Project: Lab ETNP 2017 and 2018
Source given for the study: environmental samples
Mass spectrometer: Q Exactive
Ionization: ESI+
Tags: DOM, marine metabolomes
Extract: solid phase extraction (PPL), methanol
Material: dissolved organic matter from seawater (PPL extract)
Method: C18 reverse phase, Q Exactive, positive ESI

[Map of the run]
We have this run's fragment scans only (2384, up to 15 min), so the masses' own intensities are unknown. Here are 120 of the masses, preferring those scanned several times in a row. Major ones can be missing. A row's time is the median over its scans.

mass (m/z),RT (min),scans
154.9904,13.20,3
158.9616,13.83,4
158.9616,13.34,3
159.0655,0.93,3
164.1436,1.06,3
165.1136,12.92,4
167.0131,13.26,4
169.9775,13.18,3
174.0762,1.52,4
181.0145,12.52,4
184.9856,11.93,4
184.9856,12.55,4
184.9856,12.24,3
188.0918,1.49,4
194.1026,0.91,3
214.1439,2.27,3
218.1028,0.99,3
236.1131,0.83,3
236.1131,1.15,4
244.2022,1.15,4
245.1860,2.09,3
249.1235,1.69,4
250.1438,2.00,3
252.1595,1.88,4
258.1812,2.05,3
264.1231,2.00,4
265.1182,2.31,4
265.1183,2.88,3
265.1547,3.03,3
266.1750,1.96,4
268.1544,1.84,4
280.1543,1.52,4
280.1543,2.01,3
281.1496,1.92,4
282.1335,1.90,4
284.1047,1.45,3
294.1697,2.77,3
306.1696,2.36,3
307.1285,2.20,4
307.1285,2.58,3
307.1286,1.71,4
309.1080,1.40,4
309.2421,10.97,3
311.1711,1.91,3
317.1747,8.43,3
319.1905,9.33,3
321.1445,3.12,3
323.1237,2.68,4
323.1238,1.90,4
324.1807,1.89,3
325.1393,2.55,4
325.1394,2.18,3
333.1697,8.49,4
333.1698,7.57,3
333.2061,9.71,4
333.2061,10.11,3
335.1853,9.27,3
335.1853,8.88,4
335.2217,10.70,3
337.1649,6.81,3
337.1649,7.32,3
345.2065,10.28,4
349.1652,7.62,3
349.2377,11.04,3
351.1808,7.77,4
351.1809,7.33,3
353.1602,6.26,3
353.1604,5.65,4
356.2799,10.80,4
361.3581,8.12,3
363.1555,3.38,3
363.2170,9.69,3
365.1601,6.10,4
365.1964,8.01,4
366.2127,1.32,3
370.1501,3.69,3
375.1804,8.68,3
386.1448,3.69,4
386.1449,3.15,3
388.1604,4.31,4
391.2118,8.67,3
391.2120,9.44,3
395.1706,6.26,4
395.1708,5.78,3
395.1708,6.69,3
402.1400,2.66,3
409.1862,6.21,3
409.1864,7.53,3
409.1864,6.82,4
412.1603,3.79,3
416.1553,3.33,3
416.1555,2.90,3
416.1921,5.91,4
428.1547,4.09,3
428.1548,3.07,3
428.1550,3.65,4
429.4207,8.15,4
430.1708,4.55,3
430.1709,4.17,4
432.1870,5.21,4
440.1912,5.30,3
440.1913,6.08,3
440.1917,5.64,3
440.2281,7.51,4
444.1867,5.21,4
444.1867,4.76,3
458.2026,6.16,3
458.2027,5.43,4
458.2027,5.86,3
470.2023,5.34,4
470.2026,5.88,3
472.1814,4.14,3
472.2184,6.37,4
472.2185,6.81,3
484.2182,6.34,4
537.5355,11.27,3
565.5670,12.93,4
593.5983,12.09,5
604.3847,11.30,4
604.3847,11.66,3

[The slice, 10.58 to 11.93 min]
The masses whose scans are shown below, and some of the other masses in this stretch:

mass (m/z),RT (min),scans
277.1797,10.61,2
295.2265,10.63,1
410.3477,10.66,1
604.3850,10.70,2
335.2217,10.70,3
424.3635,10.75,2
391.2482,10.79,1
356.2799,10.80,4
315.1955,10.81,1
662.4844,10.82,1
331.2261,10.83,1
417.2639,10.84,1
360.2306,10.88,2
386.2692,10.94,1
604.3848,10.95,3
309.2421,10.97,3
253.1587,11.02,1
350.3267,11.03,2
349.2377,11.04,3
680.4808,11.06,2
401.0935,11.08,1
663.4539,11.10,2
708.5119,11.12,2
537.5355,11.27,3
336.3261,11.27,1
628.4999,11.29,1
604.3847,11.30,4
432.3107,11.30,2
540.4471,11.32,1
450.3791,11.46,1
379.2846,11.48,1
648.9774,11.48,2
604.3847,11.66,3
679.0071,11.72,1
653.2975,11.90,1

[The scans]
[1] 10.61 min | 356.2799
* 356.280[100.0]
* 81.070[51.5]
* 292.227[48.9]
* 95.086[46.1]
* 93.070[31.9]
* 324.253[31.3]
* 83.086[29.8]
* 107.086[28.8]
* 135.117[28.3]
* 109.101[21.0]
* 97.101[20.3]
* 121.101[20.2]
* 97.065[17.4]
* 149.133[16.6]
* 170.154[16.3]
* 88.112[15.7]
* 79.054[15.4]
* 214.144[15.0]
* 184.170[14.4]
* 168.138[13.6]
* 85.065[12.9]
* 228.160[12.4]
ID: Ion formula C20H38NO4+; adduct and structure open.
Fragment ions: 79.054: C6H7+; 81.070: C6H9+; 83.086: C6H11+; 85.065: C5H9O+; 88.112: C5H14N+; 93.070: C7H9+; 95.086: C7H11+; 97.065: C6H9O+; 97.101: C7H13+; 107.086: C8H11+; 109.101: C8H13+; 121.101: C9H13+; 135.117: C10H15+; 149.133: C11H17+; 168.138: C10H18NO+ loss of C10H20O3; 170.154: C10H20NO+ loss of C10H18O3; 184.170: C11H22NO+ loss of C9H16O3; 214.144: C11H20NO3+ loss of C9H18O; 228.160: C12H22NO3+ loss of C8H16O; 292.227: C18H30NO2+; 324.253: C19H34NO3+ loss of CH4O; 356.280: C20H38NO4+ (precursor)

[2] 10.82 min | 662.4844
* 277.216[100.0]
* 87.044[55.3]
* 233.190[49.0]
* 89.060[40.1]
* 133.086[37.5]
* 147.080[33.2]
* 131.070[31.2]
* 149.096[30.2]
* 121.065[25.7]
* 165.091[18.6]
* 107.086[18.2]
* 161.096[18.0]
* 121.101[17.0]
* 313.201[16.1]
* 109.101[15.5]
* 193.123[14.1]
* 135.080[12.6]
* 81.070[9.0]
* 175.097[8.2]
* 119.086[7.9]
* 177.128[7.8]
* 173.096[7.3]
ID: Likely formula C35H64O10 ([M+NH4]+, ion C35H68NO10+).
Fragment ions: 81.070: C6H9+; 87.044: C4H7O2+; 107.086: C8H11+; 109.101: C8H13+; 119.086: C9H11+; 121.065: C8H9O+; 121.101: C9H13+; 131.070: C6H11O3+; 135.080: C9H11O+; 147.080: C10H11O+; 149.096: C10H13O+; 161.096: C11H13O+; 165.091: C10H13O2+; 173.096: C12H13O+; 175.097: C8H15O4+; 177.128: C12H17O+; 193.123: C12H17O2+; 233.190: C16H25O+; 277.216: C18H29O2+; 313.201: C17H29O5+

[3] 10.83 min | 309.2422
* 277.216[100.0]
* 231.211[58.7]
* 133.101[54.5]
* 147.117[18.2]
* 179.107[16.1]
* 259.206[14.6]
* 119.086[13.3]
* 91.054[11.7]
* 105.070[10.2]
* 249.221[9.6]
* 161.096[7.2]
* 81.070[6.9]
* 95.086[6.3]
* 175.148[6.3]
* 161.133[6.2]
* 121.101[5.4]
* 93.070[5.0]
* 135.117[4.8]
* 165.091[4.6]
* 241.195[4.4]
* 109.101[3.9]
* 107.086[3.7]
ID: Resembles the [M+H]+ spectrum of Methyl jasmonate (CCC=CCC1C(=O)CCC1CC(=O)OC, m/z 225.1485); the precursor differs by +C6H12. 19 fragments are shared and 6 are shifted. That gives C19H32O3 ([M+H]+). The formula is firmer than the structure.
Fragment ions: 81.070: C6H9+; 91.054: C7H7+; 93.070: C7H9+; 95.086: C7H11+; 105.070: C8H9+; 107.086: C8H11+; 109.101: C8H13+; 119.086: C9H11+ loss of C10H22O3; 121.101: C9H13+ loss of C10H20O3; 133.101: C10H13+ loss of C9H20O3; 147.117: C11H15+ loss of C8H18O3; 161.133: C12H17+ loss of C7H16O3; 165.091: C10H13O2+ loss of C9H20O; 175.148: C13H19+ loss of C6H14O3; 231.211: C17H27+ loss of C2H6O3; 249.221: C17H29O+ loss of C2H4O2; 259.206: C18H27O+; 277.216: C18H29O2+ loss of CH4O

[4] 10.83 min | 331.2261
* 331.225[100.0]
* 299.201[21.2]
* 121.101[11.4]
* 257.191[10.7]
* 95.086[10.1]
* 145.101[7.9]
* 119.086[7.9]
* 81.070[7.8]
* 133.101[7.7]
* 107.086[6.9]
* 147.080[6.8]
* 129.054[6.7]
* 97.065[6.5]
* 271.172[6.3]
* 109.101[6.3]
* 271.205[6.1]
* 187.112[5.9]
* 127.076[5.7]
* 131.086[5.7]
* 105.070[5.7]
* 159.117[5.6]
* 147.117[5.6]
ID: Ion formula C21H31O3+; adduct and structure open.
Fragment ions: 81.070: C6H9+; 95.086: C7H11+; 97.065: C6H9O+; 105.070: C8H9+; 107.086: C8H11+; 109.101: C8H13+; 119.086: C9H11+; 121.101: C9H13+; 127.076: C7H11O2+; 129.054: C6H9O3+; 131.086: C10H11+; 133.101: C10H13+ loss of C11H18O3; 145.101: C11H13+ loss of C10H18O3; 147.080: C10H11O+ loss of C11H20O2; 147.117: C11H15+ loss of C10H16O3; 159.117: C12H15+ loss of C9H16O3; 187.112: C13H15O+ loss of C8H16O2; 257.191: C18H25O+ loss of C3H6O2; 299.201: C20H27O2+ loss of CH4O; 331.225: C21H31O3+ (precursor)

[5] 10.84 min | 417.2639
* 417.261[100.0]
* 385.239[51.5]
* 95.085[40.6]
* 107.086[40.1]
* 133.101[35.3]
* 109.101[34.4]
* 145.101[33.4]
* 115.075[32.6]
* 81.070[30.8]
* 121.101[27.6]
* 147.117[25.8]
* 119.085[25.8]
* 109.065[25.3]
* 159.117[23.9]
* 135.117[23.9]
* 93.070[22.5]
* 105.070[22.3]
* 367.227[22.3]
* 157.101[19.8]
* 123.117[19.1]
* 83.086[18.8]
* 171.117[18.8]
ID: Low-mass fragments fit 171.117 C13H15+, 159.117 C12H15+, 157.101 C12H13+, 147.117 C11H15+, 145.101 C11H13+, 135.117 C10H15+, 133.101 C10H13+, 123.117 C9H15+, 121.101 C9H13+, 119.085 C9H11+, 115.075 C6H11O2+, 109.101 C8H13+, 109.065 C7H9O+, 107.086 C8H11+, 105.070 C8H9+, 95.085 C7H11+, 93.070 C7H9+, 83.086 C6H11+, 81.070 C6H9+. No formula scored well. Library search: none.

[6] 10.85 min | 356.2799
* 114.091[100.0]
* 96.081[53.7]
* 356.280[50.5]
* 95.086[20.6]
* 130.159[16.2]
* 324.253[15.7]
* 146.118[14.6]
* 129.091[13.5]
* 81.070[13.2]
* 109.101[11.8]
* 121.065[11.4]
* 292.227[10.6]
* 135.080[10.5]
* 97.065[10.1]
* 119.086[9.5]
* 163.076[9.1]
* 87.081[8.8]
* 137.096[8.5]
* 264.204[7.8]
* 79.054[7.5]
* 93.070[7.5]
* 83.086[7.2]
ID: Ion formula C20H38NO4+; adduct and structure open. Class: Fatty Acyls.
Fragment ions: 79.054: C6H7+; 81.070: C6H9+; 83.086: C6H11+; 87.081: C5H11O+; 93.070: C7H9+; 95.086: C7H11+; 96.081: C6H10N+; 97.065: C6H9O+; 109.101: C8H13+; 114.091: C6H12NO+; 119.086: C9H11+; 121.065: C8H9O+; 129.091: C7H13O2+; 130.159: C8H20N+; 135.080: C9H11O+; 137.096: C9H13O+; 146.118: C7H16NO2+; 163.076: C10H11O2+; 292.227: C18H30NO2+; 324.253: C19H34NO3+ loss of CH4O; 356.280: C20H38NO4+ (precursor)

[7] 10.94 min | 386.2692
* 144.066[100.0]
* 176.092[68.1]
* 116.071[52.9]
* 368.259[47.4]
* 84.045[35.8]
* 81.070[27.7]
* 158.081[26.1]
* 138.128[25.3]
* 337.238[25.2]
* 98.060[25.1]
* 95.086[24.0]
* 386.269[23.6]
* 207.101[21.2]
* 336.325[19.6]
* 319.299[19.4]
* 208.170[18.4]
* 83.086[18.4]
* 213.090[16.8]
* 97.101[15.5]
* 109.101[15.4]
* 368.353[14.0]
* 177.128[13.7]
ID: Ion formula C24H36NO3+; adduct and structure open.
Fragment ions: 81.070: C6H9+; 83.086: C6H11+; 84.045: C4H6NO+; 95.086: C7H11+; 97.101: C7H13+; 98.060: C5H8NO+; 109.101: C8H13+; 116.071: C5H10NO2+; 138.128: C9H16N+; 144.066: C6H10NO3+; 158.081: C7H12NO3+; 177.128: C12H17O+; 207.101: C12H15O3+ loss of C12H21N; 208.170: C13H22NO+ loss of C11H14O2; 368.259: C24H34NO2+ loss of H2O; 386.269: C24H36NO3+ (precursor)

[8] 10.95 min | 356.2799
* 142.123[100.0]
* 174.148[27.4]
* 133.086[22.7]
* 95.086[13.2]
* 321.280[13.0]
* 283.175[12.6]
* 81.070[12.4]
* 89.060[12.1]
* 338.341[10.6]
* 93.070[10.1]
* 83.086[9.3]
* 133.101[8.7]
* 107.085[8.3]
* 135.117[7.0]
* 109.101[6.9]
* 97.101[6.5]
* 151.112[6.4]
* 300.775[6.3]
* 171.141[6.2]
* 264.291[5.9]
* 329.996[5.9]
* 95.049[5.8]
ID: Ion formula C20H38NO4+; adduct and structure open.
Ranked candidates for C20H37NO4 [M+H]+: 7% 4-(2-oxododecanoylamino)octanoic acid, CCCCCCCCCCC(=O)C(=O)NC(CCCC)CCC(=O)O; 3% 6-methyl-4-(2-oxododecanoylamino)heptanoic acid, CCCCCCCCCCC(=O)C(=O)NC(CCC(=O)O)CC(C)C; 90% something else
Fragment ions: 81.070: C6H9+; 83.086: C6H11+; 93.070: C7H9+; 95.049: C6H7O+; 95.086: C7H11+; 97.101: C7H13+; 107.085: C8H11+; 109.101: C8H13+; 133.101: C10H13+; 135.117: C10H15+; 142.123: C8H16NO+; 151.112: C10H15O+; 174.148: C9H20NO2+ loss of C11H18O2

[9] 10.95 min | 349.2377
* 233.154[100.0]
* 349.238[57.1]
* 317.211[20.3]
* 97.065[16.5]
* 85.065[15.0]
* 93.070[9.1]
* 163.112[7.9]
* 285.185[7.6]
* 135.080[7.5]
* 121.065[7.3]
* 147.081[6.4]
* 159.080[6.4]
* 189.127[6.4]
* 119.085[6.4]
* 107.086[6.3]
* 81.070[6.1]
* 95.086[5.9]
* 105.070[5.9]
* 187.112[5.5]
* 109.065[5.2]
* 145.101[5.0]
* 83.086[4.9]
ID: Likely formula C21H32O4 ([M+H]+, ion C21H33O4+).
Fragment ions: 81.070: C6H9+; 83.086: C6H11+; 85.065: C5H9O+; 93.070: C7H9+; 95.086: C7H11+; 97.065: C6H9O+; 105.070: C8H9+; 107.086: C8H11+; 109.065: C7H9O+; 119.085: C9H11+; 121.065: C8H9O+; 135.080: C9H11O+; 145.101: C11H13+; 147.081: C10H11O+; 159.080: C11H11O+ loss of C10H22O3; 163.112: C11H15O+ loss of C10H18O3; 187.112: C13H15O+ loss of C8H18O3; 189.127: C13H17O+ loss of C8H16O3; 233.154: C15H21O2+ loss of C6H12O2; 285.185: C19H25O2+; 317.211: C20H29O3+ loss of CH4O; 349.238: C21H33O4+ (precursor)

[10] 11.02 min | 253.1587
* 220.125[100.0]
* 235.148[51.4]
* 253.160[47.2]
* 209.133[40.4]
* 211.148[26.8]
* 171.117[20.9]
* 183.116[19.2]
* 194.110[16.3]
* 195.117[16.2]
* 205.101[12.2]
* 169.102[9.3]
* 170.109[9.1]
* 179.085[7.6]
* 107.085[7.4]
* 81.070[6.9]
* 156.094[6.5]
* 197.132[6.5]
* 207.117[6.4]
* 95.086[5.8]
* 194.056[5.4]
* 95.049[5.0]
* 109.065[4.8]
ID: Ion formula C18H21O+; adduct and structure open.
Fragment ions: 81.070: C6H9+ loss of C12H12O; 95.049: C6H7O+ loss of C12H14; 95.086: C7H11+ loss of C11H10O; 107.085: C8H11+ loss of C10H10O; 109.065: C7H9O+ loss of C11H12; 169.102: C13H13+ loss of C5H8O; 171.117: C13H15+ loss of C5H6O; 179.085: C14H11+ loss of C4H10O; 183.116: C14H15+ loss of C4H6O; 194.110: C15H14+•; 195.117: C15H15+ loss of C3H6O; 197.132: C15H17+ loss of C3H4O; 205.101: C16H13+; 207.117: C16H15+ loss of C2H6O; 209.133: C16H17+ loss of C2H4O; 211.148: C16H19+ loss of C2H2O; 220.125: C17H16+•; 235.148: C18H19+ loss of H2O; 253.160: C18H21O+ (precursor)

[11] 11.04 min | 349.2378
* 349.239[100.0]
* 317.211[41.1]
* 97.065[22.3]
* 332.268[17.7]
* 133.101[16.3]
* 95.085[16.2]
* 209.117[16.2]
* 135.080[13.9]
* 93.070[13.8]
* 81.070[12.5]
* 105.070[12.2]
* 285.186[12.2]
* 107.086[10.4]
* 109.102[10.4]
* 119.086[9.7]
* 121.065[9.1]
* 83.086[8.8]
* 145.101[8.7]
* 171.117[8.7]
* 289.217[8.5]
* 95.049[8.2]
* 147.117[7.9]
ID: Ion formula C21H33O4+; adduct and structure open.
Fragment ions: 81.070: C6H9+; 83.086: C6H11+; 93.070: C7H9+; 95.049: C6H7O+; 95.085: C7H11+; 97.065: C6H9O+; 105.070: C8H9+; 107.086: C8H11+; 109.102: C8H13+; 119.086: C9H11+; 121.065: C8H9O+; 133.101: C10H13+; 135.080: C9H11O+; 145.101: C11H13+; 147.117: C11H15+; 171.117: C13H15+ loss of C8H18O4; 209.117: C12H17O3+ loss of C9H16O; 285.186: C19H25O2+; 289.217: C19H29O2+ loss of C2H4O2; 317.211: C20H29O3+ loss of CH4O; 349.239: C21H33O4+ (precursor)

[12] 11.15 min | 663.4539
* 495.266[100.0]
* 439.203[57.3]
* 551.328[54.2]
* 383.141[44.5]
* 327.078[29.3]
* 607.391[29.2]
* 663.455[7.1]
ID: [M+H]+, C42H63O4P, CC(C)(C)c1ccc(OP(=O)(Oc2ccc(C(C)(C)C)cc2C(C)(C)C)Oc2ccc(C(C)(C)C)cc2C(C)(C)C)c(C(C)(C)C)c1, Tris(2,4-di-tert-butylphenyl)phosphate [level 2]. Belongs to Organic acids and derivatives > Organic phosphoric acids and derivatives.
Fragment ions: 383.141: C22H24O4P+; 439.203: C26H32O4P+; 495.266: C30H40O4P+ loss of C12H24; 551.328: C34H48O4P+ loss of C8H16; 607.391: C38H56O4P+ loss of C4H8; 663.455: C42H64O4P+ (precursor)

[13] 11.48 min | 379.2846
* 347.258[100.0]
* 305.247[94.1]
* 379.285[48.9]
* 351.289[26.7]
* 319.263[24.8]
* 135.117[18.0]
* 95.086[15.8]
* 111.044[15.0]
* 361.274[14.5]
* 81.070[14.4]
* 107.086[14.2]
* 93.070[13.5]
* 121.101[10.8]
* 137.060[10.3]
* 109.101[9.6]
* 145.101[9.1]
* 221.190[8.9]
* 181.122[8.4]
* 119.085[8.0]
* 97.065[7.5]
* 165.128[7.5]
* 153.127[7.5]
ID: Ion formula C23H39O4+; adduct and structure open.
Fragment ions: 81.070: C6H9+; 93.070: C7H9+; 95.086: C7H11+; 97.065: C6H9O+; 107.086: C8H11+; 109.101: C8H13+; 111.044: C6H7O2+; 119.085: C9H11+; 121.101: C9H13+; 135.117: C10H15+; 137.060: C8H9O2+; 145.101: C11H13+; 153.127: C10H17O+; 165.128: C11H17O+; 181.122: C11H17O2+ loss of C12H22O2; 221.190: C15H25O+ loss of C8H14O3; 305.247: C20H33O2+ loss of C3H6O2; 319.263: C21H35O2+ loss of C2H4O2; 347.258: C22H35O3+ loss of CH4O; 351.289: C22H39O3+ loss of CO; 361.274: C23H37O3+ loss of H2O; 379.285: C23H39O4+ (precursor)

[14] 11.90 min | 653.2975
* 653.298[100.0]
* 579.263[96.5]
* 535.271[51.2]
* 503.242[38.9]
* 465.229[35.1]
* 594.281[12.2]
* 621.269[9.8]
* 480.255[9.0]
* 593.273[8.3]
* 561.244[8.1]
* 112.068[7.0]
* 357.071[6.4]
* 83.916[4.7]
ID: Likely formula C37H40N4O7 ([M+H]+, ion C37H41N4O7+). Class: Tetrapyrroles and derivatives.
Ranked candidates for C37H40N4O7 [M+H]+: 30% C=Cc1c(C)c2cc3nc(c4c5nc(cc6[nH]c(cc1[nH]2)c(C)c6CC)C(C)=C5C(=O)OC4(OC)C(=O)OC)C(CCC(=O)OC)C3C; 24% C=Cc1c2[nH]c(c1C)C=C1N=C(C(=C(O)C(=O)OC)C3=NC(=CC4=NC(=C2)C(C)=C4CC)C(C)=C3C(=O)OC)C(CCC(=O)OC)C1C; 3% CCC1=C(C=O)c2cc3[nH]c(cc4nc(c5c6[nH]c(cc1n2)c(C)c6C(=O)C5(OC)C(=O)OC)C(CCC(=O)OC)C4C)c(C)c3CC (in silico); 43% something else
Fragment ions: 480.255: C32H34NO3+ loss of C5H7N3O4; 579.263: C36H37NO6+•; 621.269: C36H37N4O6+ loss of CH4O; 653.298: C37H41N4O7+ (precursor)

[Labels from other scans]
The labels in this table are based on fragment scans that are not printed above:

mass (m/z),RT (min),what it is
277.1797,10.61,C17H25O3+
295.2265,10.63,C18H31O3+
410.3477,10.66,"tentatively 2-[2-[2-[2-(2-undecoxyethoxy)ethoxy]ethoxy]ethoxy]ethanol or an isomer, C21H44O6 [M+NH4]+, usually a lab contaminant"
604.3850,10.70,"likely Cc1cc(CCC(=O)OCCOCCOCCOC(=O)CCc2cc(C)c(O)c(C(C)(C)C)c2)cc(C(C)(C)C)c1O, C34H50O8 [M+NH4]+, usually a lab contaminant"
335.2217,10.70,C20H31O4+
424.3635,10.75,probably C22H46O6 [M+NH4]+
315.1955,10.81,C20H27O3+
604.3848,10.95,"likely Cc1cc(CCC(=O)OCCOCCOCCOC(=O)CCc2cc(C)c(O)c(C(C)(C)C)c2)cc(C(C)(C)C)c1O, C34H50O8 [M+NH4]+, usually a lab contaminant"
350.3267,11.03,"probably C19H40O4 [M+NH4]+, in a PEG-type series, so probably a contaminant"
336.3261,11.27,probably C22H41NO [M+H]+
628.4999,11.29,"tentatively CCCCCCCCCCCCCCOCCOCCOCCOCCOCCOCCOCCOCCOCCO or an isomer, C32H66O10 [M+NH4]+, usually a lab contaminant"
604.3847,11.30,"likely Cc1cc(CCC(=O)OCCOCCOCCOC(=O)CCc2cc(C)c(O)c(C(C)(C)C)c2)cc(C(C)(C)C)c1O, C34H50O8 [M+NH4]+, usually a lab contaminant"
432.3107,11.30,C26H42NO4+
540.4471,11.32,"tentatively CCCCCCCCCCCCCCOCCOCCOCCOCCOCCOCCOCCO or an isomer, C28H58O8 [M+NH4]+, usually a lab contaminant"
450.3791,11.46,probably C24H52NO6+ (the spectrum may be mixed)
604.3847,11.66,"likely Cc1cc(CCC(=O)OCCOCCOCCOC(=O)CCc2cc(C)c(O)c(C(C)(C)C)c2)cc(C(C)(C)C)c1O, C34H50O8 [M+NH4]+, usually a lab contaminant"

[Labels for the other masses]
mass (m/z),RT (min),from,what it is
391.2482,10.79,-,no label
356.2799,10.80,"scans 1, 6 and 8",C20H38NO4+
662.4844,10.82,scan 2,probably C35H64O10 [M+NH4]+
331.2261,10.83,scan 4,C21H31O3+
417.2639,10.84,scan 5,no label
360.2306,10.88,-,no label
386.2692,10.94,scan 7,C24H36NO3+
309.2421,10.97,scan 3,probably C19H32O3 [M+H]+
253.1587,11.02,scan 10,C18H21O+
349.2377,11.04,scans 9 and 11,probably C21H32O4 [M+H]+
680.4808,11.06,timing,"probably [M+NH4]+ of the molecule that gives 663.4539 (putatively Tris(2,4-di-tert-butylphenyl)phosphate), usually a lab contaminant"
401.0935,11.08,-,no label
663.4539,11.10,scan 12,"putatively Tris(2,4-di-tert-butylphenyl)phosphate, C42H63O4P [M+H]+, usually a lab contaminant"
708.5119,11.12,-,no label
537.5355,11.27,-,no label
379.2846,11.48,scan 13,C23H39O4+
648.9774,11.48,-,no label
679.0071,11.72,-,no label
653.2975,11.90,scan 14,probably C37H40N4O7 [M+H]+

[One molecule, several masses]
- At 11.10 min, 2 masses probably come from one molecule, putatively Tris(2,4-di-tert-butylphenyl)phosphate (C42H63O4P), usually a lab contaminant: 663.4539 [M+H]+ and 680.4808 [M+NH4]+.